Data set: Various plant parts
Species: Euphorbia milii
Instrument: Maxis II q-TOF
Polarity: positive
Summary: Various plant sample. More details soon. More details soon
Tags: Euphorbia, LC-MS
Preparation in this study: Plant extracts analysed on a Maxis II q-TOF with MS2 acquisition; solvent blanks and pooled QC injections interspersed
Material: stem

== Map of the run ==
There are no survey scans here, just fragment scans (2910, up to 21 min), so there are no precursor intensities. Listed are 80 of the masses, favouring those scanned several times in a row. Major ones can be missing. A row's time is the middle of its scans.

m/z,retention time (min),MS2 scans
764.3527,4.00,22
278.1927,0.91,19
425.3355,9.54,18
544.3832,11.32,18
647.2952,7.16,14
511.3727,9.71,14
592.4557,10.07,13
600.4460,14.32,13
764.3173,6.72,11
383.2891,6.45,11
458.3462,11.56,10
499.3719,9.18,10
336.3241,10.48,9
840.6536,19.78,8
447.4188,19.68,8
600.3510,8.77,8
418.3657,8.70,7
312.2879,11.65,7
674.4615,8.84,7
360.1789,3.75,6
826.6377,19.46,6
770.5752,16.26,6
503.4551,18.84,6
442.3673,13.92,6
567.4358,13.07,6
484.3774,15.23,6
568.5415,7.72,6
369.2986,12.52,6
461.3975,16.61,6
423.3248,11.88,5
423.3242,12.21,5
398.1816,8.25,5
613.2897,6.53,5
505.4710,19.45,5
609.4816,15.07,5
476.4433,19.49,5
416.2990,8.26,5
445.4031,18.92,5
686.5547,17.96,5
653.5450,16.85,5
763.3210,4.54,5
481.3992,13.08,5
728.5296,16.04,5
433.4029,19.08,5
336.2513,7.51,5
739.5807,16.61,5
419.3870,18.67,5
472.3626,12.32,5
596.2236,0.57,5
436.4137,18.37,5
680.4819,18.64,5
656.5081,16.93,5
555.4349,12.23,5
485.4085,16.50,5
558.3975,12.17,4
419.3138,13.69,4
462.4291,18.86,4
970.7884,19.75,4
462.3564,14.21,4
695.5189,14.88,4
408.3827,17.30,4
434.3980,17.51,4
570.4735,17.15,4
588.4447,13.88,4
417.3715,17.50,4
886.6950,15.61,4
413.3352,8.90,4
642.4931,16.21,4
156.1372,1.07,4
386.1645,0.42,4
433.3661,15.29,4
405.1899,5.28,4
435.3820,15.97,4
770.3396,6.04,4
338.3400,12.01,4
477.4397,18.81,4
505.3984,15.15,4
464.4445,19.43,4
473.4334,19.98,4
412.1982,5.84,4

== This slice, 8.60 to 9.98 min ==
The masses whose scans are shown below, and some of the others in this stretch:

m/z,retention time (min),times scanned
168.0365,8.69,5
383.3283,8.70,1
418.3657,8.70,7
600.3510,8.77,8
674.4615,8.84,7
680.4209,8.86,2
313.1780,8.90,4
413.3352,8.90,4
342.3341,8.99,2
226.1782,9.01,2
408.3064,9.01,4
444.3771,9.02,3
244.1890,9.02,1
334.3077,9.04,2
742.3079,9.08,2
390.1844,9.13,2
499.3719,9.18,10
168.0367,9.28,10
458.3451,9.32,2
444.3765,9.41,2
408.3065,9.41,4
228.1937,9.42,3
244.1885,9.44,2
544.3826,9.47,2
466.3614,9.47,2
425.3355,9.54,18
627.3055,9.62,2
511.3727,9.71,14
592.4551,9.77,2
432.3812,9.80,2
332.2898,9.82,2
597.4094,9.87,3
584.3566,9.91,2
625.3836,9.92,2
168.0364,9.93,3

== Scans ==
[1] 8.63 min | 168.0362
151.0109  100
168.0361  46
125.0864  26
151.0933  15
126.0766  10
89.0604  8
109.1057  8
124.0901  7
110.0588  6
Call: Losses from the precursor: NH3 to 151.0109. No confident formula. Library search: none.

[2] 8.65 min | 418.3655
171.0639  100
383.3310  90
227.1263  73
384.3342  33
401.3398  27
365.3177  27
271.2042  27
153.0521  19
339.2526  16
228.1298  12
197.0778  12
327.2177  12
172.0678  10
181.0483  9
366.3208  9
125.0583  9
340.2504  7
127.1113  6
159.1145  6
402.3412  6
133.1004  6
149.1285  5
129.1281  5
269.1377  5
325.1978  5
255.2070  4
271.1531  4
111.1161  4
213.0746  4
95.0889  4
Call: Likely formula C27H44O2 ([M+NH4]+, ion C27H48NO2+). Some main peaks are unassigned, so the spectrum may be mixed.

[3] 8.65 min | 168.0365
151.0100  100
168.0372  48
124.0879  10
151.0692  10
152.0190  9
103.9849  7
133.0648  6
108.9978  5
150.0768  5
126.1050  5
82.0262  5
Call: Ion formula probably C4H7N3NaO3+.
Candidates for C4H7N3O3 [M+Na]+, with the chance of each:
  20% N-(carbamoylcarbamoyl)acetamide, CC(=O)NC(=O)NC(N)=O
  80% none of these
Annotated peaks:
  82.0262 C2H5NNaO+ loss of C2H2N2O2
  151.0100 C4H4N2NaO3+ loss of NH3
  168.0372 C4H7N3NaO3+ precursor

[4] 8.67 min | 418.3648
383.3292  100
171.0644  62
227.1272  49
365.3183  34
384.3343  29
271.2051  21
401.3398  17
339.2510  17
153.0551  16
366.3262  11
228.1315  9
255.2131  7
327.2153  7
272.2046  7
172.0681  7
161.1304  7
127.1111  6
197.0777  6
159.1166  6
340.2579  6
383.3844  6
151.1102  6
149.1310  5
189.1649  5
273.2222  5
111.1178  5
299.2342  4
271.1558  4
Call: Likely formula C27H44O2 ([M+NH4]+, ion C27H48NO2+). Some main peaks are unassigned, so the spectrum may be mixed.

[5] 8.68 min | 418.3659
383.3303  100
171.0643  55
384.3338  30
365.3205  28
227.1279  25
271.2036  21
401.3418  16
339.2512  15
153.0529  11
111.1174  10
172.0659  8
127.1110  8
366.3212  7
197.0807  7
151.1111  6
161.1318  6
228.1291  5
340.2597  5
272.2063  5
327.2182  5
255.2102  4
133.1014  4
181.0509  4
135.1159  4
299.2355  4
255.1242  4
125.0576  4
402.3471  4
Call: Likely formula C27H44O2 ([M+NH4]+, ion C27H48NO2+). Some main peaks are unassigned, so the spectrum may be mixed.

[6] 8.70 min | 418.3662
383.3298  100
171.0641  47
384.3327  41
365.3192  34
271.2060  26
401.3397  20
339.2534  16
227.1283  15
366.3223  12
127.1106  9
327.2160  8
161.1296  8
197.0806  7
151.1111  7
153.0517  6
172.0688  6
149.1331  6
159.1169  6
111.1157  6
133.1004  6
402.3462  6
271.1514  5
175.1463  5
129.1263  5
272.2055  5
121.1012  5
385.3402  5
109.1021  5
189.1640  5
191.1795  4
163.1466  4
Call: Likely formula C27H44O2 ([M+NH4]+, ion C27H48NO2+).

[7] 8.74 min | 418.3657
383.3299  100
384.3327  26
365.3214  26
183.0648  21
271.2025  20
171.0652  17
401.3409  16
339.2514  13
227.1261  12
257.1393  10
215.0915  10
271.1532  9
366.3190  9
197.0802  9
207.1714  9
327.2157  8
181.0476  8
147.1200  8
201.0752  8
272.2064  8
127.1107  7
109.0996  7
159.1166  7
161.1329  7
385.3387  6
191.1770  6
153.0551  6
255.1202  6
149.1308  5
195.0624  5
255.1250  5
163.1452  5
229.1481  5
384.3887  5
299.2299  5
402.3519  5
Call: Likely formula C27H44O2 ([M+NH4]+, ion C27H48NO2+). Likely class: Steroids and steroid derivatives. This scan alone may not settle the call.
Candidates for C27H44O2 [M+NH4]+, with the chance of each:
  6% CC(CCC1OC1(C)C)C1CCC2C3CCC4CC(=O)CCC4(C)C3CCC12C
  6% 24-oxocholesterol (LMST01010133), CC(C)C(=O)CCC(C)C1CCC2C3CC=C4CC(O)CCC4(C)C3CCC12C
  3% CC(C)CCC1OC2CC3C4CCC5CC(=O)CCC5(C)C4CCC3(C)C2C1C
  85% none of these
Annotated peaks:
  109.0996 C8H13+
  127.1107 C8H15O+
  149.1308 C11H17+
  159.1166 C12H15+
  161.1329 C12H17+
  191.1770 C14H23+
  365.3214 C27H41+ loss of 2 H2O + NH3
  366.3190 C26H40N+
  383.3299 C27H43O+ loss of H2O + NH3
  401.3409 C27H45O2+ loss of NH3

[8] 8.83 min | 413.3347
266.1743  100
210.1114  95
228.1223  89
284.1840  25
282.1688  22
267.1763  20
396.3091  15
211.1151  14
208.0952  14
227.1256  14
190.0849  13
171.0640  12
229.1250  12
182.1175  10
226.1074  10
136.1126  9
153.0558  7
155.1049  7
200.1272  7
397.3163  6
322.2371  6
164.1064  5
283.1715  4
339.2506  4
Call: Likely formula C23H41NO4 ([M+NH4]+, ion C23H45N2O4+).
Annotated peaks:
  136.1126 C9H14N+
  153.0558 C8H9O3+
  155.1049 C9H15O2+
  164.1064 C10H14NO+
  171.0640 C8H11O4+
  182.1175 C10H16NO2+
  190.0849 C11H12NO2+
  200.1272 C10H18NO3+
  208.0952 C11H14NO3+
  210.1114 C11H16NO3+
  226.1074 C11H16NO4+
  227.1256 C12H19O4+ loss of C11H26N2
  228.1223 C11H18NO4+ loss of C12H27N
  284.1840 C15H26NO4+ loss of C8H19N
  339.2506 C20H35O4+ loss of C3H10N2
  396.3091 C23H42NO4+ loss of NH3

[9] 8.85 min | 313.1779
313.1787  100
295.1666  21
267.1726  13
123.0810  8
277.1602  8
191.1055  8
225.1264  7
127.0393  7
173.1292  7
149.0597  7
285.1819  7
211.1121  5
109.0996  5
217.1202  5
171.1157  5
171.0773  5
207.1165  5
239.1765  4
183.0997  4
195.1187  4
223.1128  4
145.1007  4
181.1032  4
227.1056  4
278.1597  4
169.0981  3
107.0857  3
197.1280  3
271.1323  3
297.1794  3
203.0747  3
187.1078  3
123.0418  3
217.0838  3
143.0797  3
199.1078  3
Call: Likely formula C20H24O3 ([M+H]+, ion C20H25O3+).
Annotated peaks:
  107.0857 C8H11+
  109.0996 C8H13+
  123.0810 C8H11O+ loss of C12H14O2
  127.0393 C6H7O3+ loss of C14H18
  145.1007 C11H13+ loss of C9H12O3
  149.0597 C9H9O2+ loss of C11H16O
  171.1157 C13H15+ loss of C7H10O3
  183.0997 C10H15O3+ loss of C10H10
  191.1055 C12H15O2+ loss of C8H10O
  195.1187 C15H15+ loss of C5H10O3
  207.1165 C16H15+ loss of C4H10O3
  211.1121 C15H15O+ loss of C5H10O2
  217.0838 C13H13O3+ loss of C7H12
  217.1202 C14H17O2+ loss of C6H8O
  223.1128 C16H15O+ loss of C4H10O2
  225.1264 C16H17O+ loss of C4H8O2
  227.1056 C15H15O2+ loss of C5H10O
  239.1765 C18H23+ loss of C2H2O3
  267.1726 C19H23O+ loss of CH2O2
  271.1323 C17H19O3+ loss of C3H6
  277.1602 C20H21O+ loss of 2 H2O
  285.1819 C19H25O2+ loss of CO
  295.1666 C20H23O2+ loss of H2O
  313.1787 C20H25O3+ precursor

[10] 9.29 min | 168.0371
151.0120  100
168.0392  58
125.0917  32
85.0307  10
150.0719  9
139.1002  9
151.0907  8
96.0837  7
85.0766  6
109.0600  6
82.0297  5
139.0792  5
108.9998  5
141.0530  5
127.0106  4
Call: Ion formula probably C4H7N3NaO3+.
Candidates for C4H7N3O3 [M+Na]+, with the chance of each:
  20% N-(carbamoylcarbamoyl)acetamide, CC(=O)NC(=O)NC(N)=O
  80% none of these
Annotated peaks:
  82.0297 C4H4NO+ loss of H3N2NaO2
  108.9998 C2H2N2NaO2+ loss of C2H5NO
  127.0106 C2H4N2NaO3+ loss of C2H3N
  151.0120 C4H4N2NaO3+ loss of NH3
  168.0392 C4H7N3NaO3+ precursor

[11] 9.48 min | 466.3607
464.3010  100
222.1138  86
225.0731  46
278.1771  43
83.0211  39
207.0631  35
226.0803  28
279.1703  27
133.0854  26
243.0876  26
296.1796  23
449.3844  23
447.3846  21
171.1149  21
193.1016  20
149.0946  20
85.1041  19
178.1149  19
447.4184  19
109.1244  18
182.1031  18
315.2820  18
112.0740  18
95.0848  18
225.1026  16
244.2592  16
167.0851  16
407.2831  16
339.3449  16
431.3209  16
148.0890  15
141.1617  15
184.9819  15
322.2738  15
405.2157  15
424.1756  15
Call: Losses from the precursor: H2O + NH3 to 431.3209, C3H9N to 407.2831. Small ions: 141.1617 C10H21+. No confident formula. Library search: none.

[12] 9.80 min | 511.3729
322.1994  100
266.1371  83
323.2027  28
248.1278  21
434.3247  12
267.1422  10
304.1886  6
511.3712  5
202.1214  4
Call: Ion formula probably C28H51N2O6+.
Annotated peaks:
  202.1214 C13H16NO+
  248.1278 C14H18NO3+
  266.1371 C14H20NO4+
  322.1994 C18H28NO4+ loss of C10H23NO2
  434.3247 C26H44NO4+ loss of C2H7NO2
  511.3712 C28H51N2O6+ precursor

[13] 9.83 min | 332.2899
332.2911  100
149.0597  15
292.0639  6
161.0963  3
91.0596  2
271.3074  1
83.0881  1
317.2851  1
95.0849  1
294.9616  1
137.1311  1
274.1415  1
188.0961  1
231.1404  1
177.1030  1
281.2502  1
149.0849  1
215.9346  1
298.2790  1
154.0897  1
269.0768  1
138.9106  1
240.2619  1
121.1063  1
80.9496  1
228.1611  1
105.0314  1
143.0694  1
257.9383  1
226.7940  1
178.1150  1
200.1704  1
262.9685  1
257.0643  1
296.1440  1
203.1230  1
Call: Composition C20H39NNaO+; not identified further. This ion alone may not settle the call.

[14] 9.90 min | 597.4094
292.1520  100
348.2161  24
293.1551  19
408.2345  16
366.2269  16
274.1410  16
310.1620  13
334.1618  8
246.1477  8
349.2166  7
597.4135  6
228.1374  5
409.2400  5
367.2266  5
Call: Ion formula probably C35H58NaO6+. This ion alone may not settle the call. Some main peaks are unassigned, so the spectrum may be mixed.

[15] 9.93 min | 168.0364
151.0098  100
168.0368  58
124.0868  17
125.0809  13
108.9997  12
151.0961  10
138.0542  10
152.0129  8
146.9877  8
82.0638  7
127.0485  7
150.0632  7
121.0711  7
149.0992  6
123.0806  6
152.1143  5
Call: Losses from the precursor: NH3 to 151.0098. Formula candidates: C4H7N3NaO3+, score 0.08. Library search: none.

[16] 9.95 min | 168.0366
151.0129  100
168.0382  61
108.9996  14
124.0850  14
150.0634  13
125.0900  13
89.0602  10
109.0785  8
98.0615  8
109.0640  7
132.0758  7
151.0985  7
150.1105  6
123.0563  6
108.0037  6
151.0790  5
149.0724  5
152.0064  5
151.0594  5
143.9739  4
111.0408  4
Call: Formula candidates: C4H7N3NaO3+, score 0.15. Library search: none.

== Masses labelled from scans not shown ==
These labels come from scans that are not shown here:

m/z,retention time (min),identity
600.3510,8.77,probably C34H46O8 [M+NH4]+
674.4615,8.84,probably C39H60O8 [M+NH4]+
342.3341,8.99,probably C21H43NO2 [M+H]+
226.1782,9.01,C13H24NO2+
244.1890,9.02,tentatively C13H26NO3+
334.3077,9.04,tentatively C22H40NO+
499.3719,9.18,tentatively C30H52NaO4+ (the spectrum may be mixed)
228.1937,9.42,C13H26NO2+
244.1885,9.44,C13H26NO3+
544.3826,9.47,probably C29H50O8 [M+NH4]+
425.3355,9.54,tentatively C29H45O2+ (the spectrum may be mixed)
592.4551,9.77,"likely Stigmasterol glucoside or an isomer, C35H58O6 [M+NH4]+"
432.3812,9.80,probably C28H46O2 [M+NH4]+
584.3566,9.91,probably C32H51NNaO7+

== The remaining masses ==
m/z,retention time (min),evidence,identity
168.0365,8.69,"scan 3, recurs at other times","tentatively C4H7N3NaO3+ (perhaps background, or a peak's tail)"
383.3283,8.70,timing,probably [M+H-H2O]+ of the molecule that gives 418.3657 (C27H44O2)
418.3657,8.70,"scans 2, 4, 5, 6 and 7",probably C27H44O2 [M+NH4]+ (the spectrum may be mixed)
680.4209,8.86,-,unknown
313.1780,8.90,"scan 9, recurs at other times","probably C20H24O3 [M+H]+ (perhaps background, or a peak's tail)"
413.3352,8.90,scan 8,probably C23H41NO4 [M+NH4]+
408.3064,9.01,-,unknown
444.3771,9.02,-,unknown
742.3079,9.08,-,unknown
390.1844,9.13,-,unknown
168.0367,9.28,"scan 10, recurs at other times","tentatively C4H7N3NaO3+ (perhaps background, or a peak's tail)"
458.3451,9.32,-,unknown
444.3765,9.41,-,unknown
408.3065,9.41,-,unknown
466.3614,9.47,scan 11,unknown
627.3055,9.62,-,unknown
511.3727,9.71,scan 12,tentatively C28H51N2O6+
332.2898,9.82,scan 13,probably C20H39NNaO+
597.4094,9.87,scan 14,tentatively C35H58NaO6+ (the spectrum may be mixed)
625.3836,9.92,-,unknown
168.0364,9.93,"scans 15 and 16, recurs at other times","unknown (perhaps background, or a peak's tail)"

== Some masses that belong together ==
- At 8.70 min, 2 masses probably come from one molecule, C27H44O2: 418.3657 [M+NH4]+ and 383.3283 [M+H-H2O]+.